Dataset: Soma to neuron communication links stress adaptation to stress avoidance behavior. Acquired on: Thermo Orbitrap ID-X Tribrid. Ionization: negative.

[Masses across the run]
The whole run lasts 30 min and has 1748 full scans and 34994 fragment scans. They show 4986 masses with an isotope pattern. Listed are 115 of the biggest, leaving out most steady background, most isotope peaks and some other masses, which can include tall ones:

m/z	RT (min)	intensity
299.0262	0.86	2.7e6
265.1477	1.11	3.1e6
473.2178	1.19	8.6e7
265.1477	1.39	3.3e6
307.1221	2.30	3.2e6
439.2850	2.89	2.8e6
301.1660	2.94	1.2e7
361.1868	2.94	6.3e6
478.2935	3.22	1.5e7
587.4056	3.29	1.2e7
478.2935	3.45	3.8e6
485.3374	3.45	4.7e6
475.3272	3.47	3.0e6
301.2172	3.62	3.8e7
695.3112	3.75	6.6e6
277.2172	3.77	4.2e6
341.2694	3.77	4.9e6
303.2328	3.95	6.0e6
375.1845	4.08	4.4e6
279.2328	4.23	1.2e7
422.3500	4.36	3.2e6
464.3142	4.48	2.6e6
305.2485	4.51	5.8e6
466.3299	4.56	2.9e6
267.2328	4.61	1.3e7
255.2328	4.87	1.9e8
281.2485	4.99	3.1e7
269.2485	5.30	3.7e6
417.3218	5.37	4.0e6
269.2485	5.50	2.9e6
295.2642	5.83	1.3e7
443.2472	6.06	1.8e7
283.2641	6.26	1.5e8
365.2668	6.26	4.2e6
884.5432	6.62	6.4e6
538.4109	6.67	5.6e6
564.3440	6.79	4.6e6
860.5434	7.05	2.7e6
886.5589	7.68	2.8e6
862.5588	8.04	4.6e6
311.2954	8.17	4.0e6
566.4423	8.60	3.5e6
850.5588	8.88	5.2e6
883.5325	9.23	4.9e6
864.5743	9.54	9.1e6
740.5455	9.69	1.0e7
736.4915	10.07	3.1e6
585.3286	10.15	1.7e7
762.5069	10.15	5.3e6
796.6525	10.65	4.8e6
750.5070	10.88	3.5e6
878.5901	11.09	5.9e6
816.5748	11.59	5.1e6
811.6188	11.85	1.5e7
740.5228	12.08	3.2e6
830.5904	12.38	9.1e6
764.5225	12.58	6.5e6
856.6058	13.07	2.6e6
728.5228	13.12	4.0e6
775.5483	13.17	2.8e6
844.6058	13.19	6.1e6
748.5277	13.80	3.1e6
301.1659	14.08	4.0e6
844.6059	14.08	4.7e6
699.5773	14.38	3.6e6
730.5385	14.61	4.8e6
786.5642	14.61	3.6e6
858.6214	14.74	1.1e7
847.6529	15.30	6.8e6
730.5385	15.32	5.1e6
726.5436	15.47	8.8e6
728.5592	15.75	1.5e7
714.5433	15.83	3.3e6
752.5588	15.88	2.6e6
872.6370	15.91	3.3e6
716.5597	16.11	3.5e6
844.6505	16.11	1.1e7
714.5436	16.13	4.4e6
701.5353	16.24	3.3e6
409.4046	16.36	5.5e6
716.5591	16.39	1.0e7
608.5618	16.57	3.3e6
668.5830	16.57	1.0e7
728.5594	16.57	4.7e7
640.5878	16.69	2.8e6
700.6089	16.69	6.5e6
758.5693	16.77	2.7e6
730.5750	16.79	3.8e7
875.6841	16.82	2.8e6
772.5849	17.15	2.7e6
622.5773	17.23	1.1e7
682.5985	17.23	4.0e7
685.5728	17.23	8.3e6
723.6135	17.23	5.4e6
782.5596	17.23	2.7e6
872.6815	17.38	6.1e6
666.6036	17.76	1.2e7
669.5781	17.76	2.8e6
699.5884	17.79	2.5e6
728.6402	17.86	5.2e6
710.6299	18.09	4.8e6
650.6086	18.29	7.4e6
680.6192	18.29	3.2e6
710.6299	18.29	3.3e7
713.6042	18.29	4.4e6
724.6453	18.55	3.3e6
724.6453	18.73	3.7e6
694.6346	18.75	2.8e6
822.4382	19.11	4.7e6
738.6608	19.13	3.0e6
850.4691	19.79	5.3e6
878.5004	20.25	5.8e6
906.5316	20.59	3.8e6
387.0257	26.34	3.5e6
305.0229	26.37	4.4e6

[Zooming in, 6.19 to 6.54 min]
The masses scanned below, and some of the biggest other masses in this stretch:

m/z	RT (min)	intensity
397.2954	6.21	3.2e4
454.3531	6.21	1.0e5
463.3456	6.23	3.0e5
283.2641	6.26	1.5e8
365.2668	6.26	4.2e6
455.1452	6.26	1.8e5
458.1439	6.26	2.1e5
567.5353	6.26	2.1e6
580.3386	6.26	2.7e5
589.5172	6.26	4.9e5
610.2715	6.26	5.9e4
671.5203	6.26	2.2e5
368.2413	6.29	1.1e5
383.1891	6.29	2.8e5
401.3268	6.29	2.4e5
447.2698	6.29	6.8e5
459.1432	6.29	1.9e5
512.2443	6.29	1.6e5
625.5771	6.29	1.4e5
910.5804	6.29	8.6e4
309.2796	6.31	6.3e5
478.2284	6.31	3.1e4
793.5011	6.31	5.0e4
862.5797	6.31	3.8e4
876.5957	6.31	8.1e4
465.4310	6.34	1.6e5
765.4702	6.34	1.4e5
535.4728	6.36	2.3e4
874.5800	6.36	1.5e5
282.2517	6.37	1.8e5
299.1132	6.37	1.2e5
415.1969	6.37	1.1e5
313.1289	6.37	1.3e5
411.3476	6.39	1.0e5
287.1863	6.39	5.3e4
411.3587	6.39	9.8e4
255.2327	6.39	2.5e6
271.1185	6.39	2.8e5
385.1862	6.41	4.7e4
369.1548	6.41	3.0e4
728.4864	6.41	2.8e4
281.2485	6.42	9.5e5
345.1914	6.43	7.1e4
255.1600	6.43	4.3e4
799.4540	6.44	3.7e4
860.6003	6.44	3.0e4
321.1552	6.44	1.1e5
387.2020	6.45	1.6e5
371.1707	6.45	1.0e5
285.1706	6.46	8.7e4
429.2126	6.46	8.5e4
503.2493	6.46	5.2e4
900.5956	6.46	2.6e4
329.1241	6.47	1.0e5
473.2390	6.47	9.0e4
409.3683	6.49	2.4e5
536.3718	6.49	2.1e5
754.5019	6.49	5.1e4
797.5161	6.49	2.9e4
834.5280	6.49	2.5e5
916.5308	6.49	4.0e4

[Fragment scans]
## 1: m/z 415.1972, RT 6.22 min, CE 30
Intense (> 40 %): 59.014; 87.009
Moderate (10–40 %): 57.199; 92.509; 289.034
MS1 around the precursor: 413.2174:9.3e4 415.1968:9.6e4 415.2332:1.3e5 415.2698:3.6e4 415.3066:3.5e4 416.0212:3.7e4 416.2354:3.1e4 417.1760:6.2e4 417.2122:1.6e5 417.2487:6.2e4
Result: Ion formula probably C20H31O9-. The spectrum may be mixed.
Peaks: 87.009 C3H3O3-; 59.014 C2H3O2-

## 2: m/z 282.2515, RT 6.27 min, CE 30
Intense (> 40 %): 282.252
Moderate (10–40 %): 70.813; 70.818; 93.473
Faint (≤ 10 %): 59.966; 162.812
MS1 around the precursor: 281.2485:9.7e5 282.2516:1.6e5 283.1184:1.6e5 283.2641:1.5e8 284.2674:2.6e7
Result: Ion formula probably C18H33O2-. What was isolated is the M+1 isotope of that ion.

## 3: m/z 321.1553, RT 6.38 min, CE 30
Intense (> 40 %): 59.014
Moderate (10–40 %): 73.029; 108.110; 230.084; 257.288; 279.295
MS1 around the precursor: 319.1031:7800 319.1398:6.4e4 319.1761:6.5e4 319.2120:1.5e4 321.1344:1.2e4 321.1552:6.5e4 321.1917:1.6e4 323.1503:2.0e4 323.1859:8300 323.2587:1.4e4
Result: Ion formula C14H25O8-; adduct and structure open. A better scan would help confirm this.
Peaks: 73.029 C3H5O2-; 59.014 C2H3O2-

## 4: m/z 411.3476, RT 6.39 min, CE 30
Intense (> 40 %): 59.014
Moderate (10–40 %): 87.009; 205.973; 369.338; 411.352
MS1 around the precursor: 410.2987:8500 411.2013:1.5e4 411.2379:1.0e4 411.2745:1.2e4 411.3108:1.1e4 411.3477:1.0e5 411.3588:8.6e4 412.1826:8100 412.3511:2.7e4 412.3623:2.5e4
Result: Ion formula C25H47O4-; adduct and structure open.
Peaks: 411.352 C25H47O4- (precursor); 369.338 C23H45O3- (C2H2O lost); 87.009 C3H3O3-; 59.014 C2H3O2-
Possible structures for C25H48O4 [M-H]- (probability): 0.26 2-acetyloxytricosanoic acid, CCCCCCCCCCCCCCCCCCCCCC(OC(C)=O)C(=O)O; 0.74 not listed

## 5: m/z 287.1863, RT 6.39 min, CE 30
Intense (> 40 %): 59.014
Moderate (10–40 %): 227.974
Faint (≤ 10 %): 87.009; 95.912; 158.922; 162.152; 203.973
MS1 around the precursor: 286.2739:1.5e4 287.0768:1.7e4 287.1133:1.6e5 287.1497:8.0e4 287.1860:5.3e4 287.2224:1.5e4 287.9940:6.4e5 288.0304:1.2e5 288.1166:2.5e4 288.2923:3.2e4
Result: Ion formula probably C15H27O5-. Another ion of the same compound would help confirm this. The spectrum may be mixed.
Peaks: 87.009 C3H3O3-; 59.014 C2H3O2-

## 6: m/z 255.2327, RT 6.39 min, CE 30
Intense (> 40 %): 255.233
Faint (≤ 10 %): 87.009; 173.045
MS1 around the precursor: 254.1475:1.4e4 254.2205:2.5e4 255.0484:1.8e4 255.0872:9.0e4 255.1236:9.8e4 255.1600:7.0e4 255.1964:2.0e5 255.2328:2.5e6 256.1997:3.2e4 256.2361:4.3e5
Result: Ion formula probably C16H31O2-. A better scan would help confirm this.

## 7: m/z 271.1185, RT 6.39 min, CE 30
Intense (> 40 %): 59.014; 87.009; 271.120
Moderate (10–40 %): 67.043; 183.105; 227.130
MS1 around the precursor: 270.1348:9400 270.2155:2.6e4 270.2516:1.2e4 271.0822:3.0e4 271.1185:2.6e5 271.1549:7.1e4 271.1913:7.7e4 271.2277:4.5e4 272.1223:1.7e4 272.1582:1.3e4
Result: Ion formula C13H19O6-; adduct and structure open. A better scan would help confirm this.
Peaks: 271.120 C13H19O6- (precursor); 87.009 C3H3O3- (C10H16O3 lost); 59.014 C2H3O2-

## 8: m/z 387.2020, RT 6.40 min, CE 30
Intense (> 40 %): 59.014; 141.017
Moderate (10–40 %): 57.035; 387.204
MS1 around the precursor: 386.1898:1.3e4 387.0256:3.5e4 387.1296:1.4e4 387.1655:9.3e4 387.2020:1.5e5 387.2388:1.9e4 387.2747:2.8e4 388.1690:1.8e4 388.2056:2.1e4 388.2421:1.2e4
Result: Ion formula probably C19H31O8-. A better scan would help confirm this. The spectrum may be mixed.
Peaks: 387.204 C19H31O8- (precursor); 59.014 C2H3O2-; 57.035 C3H5O-

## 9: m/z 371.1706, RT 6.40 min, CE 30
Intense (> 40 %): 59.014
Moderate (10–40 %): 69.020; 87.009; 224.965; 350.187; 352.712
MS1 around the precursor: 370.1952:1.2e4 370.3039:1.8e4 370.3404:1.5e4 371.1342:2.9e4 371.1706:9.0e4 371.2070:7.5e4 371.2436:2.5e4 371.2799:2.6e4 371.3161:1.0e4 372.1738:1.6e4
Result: Ion formula probably C18H27O8-. The spectrum may be mixed.
Peaks: 87.009 C3H3O3-; 59.014 C2H3O2-

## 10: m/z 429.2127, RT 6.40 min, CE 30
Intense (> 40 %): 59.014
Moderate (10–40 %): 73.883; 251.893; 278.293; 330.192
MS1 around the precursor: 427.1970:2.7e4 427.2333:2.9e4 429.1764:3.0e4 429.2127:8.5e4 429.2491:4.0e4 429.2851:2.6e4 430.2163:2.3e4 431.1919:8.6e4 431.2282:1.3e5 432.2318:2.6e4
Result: Ion formula C21H33O9-; adduct and structure open. A better scan would help confirm this. The spectrum may be mixed.
Peaks: 59.014 C2H3O2-

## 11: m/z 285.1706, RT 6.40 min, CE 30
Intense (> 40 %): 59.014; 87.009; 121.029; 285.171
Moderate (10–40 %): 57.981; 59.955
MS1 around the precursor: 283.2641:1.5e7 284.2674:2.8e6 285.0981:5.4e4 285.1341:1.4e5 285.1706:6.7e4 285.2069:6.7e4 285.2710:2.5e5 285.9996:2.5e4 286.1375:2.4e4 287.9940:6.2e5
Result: Ion formula probably C15H25O5-. The spectrum may be mixed.
Peaks: 285.171 C15H25O5- (precursor); 121.029 C7H5O2-; 87.009 C3H3O3- (C12H22O2 lost); 59.014 C2H3O2-

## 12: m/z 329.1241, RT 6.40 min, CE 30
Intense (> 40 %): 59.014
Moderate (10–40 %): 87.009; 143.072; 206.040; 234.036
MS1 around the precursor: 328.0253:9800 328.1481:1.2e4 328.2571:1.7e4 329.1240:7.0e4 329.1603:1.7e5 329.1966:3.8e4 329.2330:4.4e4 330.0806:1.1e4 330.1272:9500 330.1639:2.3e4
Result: Ion formula probably C15H21O8-. A better scan would help confirm this. The spectrum may be mixed.
Peaks: 143.072 C7H11O3- (C8H10O5 lost); 87.009 C3H3O3-; 59.014 C2H3O2-

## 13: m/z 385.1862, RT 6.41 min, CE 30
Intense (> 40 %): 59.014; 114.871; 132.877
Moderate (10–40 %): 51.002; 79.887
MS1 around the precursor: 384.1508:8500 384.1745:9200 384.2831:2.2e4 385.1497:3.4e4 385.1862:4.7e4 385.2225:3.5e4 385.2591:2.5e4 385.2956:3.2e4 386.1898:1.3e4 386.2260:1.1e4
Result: Ion formula probably C19H29O8-. A better scan would help confirm this. The spectrum may be mixed.

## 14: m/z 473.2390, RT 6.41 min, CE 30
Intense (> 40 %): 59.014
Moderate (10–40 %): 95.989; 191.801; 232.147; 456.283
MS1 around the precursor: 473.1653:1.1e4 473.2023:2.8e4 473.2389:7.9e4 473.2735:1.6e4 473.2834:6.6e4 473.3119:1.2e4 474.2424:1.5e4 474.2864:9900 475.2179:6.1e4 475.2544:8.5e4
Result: Ion formula probably C23H37O10-. Another ion of the same compound would help confirm this. The spectrum may be mixed.
Peaks: 232.147 C15H20O2-•; 59.014 C2H3O2-

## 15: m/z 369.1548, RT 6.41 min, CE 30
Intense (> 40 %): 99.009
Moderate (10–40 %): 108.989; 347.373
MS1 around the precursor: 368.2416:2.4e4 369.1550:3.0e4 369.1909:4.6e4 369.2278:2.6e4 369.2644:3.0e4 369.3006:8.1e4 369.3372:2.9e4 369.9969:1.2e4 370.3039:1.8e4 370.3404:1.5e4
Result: Ion formula probably C18H25O8-. Another ion of the same compound would help confirm this. The spectrum may be mixed.
Peaks: 99.009 C4H3O3-

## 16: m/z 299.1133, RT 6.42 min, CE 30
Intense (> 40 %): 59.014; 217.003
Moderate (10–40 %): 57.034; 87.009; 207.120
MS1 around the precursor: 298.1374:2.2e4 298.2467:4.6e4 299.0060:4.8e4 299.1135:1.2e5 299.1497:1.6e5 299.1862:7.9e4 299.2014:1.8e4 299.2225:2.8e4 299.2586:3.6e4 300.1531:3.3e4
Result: Ion formula C14H19O7-; adduct and structure open. A better scan would help confirm this. The spectrum may be mixed.

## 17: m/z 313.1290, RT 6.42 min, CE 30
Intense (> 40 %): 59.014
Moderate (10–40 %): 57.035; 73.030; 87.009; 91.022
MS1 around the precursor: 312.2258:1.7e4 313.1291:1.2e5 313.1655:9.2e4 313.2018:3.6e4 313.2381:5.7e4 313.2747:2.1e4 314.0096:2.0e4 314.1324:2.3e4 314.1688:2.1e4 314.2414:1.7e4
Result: Ion formula C15H21O7-; adduct and structure open. A better scan would help confirm this. The spectrum may be mixed.
Peaks: 87.009 C3H3O3-; 73.030 C3H5O2-; 59.014 C2H3O2-; 57.035 C3H5O-

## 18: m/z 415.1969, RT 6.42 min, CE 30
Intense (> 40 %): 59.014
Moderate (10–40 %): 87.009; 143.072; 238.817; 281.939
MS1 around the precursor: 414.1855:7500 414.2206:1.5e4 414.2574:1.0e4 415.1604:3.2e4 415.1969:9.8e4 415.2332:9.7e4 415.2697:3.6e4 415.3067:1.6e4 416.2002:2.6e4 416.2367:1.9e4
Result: Ion formula probably C20H31O9-. The spectrum may be mixed.
Peaks: 143.072 C7H11O3-; 87.009 C3H3O3-; 59.014 C2H3O2-

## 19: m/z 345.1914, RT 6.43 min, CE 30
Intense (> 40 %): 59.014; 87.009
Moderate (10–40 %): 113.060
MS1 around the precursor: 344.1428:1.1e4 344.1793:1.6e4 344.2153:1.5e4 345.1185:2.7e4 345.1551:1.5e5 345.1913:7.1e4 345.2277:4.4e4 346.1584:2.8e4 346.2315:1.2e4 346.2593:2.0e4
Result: Ion formula probably C17H29O7-. The spectrum may be mixed.
Peaks: 113.060 C6H9O2-; 87.009 C3H3O3-; 59.014 C2H3O2-

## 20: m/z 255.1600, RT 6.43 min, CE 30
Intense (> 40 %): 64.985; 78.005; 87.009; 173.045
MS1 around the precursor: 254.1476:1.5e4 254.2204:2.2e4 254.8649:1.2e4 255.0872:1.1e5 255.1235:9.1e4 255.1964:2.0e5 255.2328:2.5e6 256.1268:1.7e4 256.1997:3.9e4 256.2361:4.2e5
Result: Ion formula probably C14H23O4-. Another ion of the same compound would help confirm this. The spectrum may be mixed.

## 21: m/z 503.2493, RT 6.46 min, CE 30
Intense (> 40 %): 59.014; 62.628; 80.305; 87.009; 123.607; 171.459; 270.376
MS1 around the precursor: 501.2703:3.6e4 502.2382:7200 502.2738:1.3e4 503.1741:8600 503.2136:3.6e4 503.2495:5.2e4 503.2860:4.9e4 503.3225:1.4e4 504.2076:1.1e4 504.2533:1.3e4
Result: Ion formula probably C24H39O11-. Another ion of the same compound would help confirm this. Much of the strong signal is not assigned to this ion. The spectrum may be mixed.

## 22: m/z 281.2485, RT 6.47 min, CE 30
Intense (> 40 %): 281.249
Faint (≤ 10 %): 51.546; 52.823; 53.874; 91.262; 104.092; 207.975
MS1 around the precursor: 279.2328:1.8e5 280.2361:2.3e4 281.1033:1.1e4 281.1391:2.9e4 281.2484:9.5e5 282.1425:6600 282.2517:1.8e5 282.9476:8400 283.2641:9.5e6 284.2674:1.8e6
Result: Ion formula probably C18H33O2-. A better scan would help confirm this.

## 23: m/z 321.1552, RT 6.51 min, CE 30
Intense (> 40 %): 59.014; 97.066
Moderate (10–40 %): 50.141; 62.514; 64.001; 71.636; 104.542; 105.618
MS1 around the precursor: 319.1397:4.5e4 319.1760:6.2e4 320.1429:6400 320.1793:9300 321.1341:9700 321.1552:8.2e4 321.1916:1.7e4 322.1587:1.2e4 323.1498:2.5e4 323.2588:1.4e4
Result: Ion formula C14H25O8-; adduct and structure open. A better scan would help confirm this. Much of the strong signal is not assigned to this ion.

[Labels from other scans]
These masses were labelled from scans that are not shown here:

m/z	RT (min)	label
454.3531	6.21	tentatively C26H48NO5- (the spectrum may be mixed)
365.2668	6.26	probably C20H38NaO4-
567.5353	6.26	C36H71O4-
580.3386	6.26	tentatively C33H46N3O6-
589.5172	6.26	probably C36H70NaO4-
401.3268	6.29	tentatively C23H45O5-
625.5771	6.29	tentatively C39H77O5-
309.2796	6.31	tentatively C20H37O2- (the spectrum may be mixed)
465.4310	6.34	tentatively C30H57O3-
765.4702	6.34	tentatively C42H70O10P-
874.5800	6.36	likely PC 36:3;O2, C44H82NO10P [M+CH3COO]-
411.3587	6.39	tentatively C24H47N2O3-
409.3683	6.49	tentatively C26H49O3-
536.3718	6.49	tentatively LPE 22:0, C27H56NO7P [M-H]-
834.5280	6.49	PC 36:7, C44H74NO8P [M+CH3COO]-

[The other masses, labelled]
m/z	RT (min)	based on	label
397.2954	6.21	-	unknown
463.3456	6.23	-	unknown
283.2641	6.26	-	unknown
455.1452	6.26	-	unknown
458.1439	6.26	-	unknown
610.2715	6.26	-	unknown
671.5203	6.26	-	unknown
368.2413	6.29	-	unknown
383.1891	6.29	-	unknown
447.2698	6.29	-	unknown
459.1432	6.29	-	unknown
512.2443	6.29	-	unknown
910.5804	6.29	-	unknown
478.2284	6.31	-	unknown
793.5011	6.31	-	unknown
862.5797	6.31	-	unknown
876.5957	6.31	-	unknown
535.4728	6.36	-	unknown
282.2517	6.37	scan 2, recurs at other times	perhaps an isotope peak of C18H33O2- (perhaps background, or a peak's tail)
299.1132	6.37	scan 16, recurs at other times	probably C14H19O7- (the spectrum may be mixed) (perhaps background, or a peak's tail)
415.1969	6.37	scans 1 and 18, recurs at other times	tentatively C20H31O9- (the spectrum may be mixed) (perhaps background, or a peak's tail)
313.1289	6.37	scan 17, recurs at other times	probably C15H21O7- (the spectrum may be mixed) (perhaps background, or a peak's tail)
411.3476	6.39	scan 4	C25H47O4-
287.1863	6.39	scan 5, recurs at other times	tentatively C15H27O5- (the spectrum may be mixed) (perhaps background, or a peak's tail)
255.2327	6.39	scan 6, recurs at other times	tentatively C16H31O2- (perhaps background, or a peak's tail)
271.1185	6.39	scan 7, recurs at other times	probably C13H19O6- (perhaps background, or a peak's tail)
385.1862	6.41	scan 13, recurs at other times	tentatively C19H29O8- (the spectrum may be mixed) (perhaps background, or a peak's tail)
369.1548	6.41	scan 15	tentatively C18H25O8- (the spectrum may be mixed)
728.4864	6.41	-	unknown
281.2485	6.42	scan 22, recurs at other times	tentatively C18H33O2- (perhaps background, or a peak's tail)
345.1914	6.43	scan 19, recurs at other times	tentatively C17H29O7- (the spectrum may be mixed) (perhaps background, or a peak's tail)
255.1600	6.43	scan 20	tentatively C14H23O4- (the spectrum may be mixed)
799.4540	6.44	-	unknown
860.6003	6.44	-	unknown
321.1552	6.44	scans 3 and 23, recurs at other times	probably C14H25O8- (perhaps background, or a peak's tail)
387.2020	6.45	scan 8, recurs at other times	tentatively C19H31O8- (the spectrum may be mixed) (perhaps background, or a peak's tail)
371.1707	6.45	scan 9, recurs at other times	tentatively C18H27O8- (the spectrum may be mixed) (perhaps background, or a peak's tail)
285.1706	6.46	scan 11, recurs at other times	tentatively C15H25O5- (the spectrum may be mixed) (perhaps background, or a peak's tail)
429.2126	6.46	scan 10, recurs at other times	probably C21H33O9- (the spectrum may be mixed) (perhaps background, or a peak's tail)
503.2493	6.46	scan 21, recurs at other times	tentatively C24H39O11- (the spectrum may be mixed) (perhaps background, or a peak's tail)
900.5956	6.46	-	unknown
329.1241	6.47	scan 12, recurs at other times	tentatively C15H21O8- (the spectrum may be mixed) (perhaps background, or a peak's tail)
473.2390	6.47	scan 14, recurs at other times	tentatively C23H37O10- (the spectrum may be mixed) (perhaps background, or a peak's tail)
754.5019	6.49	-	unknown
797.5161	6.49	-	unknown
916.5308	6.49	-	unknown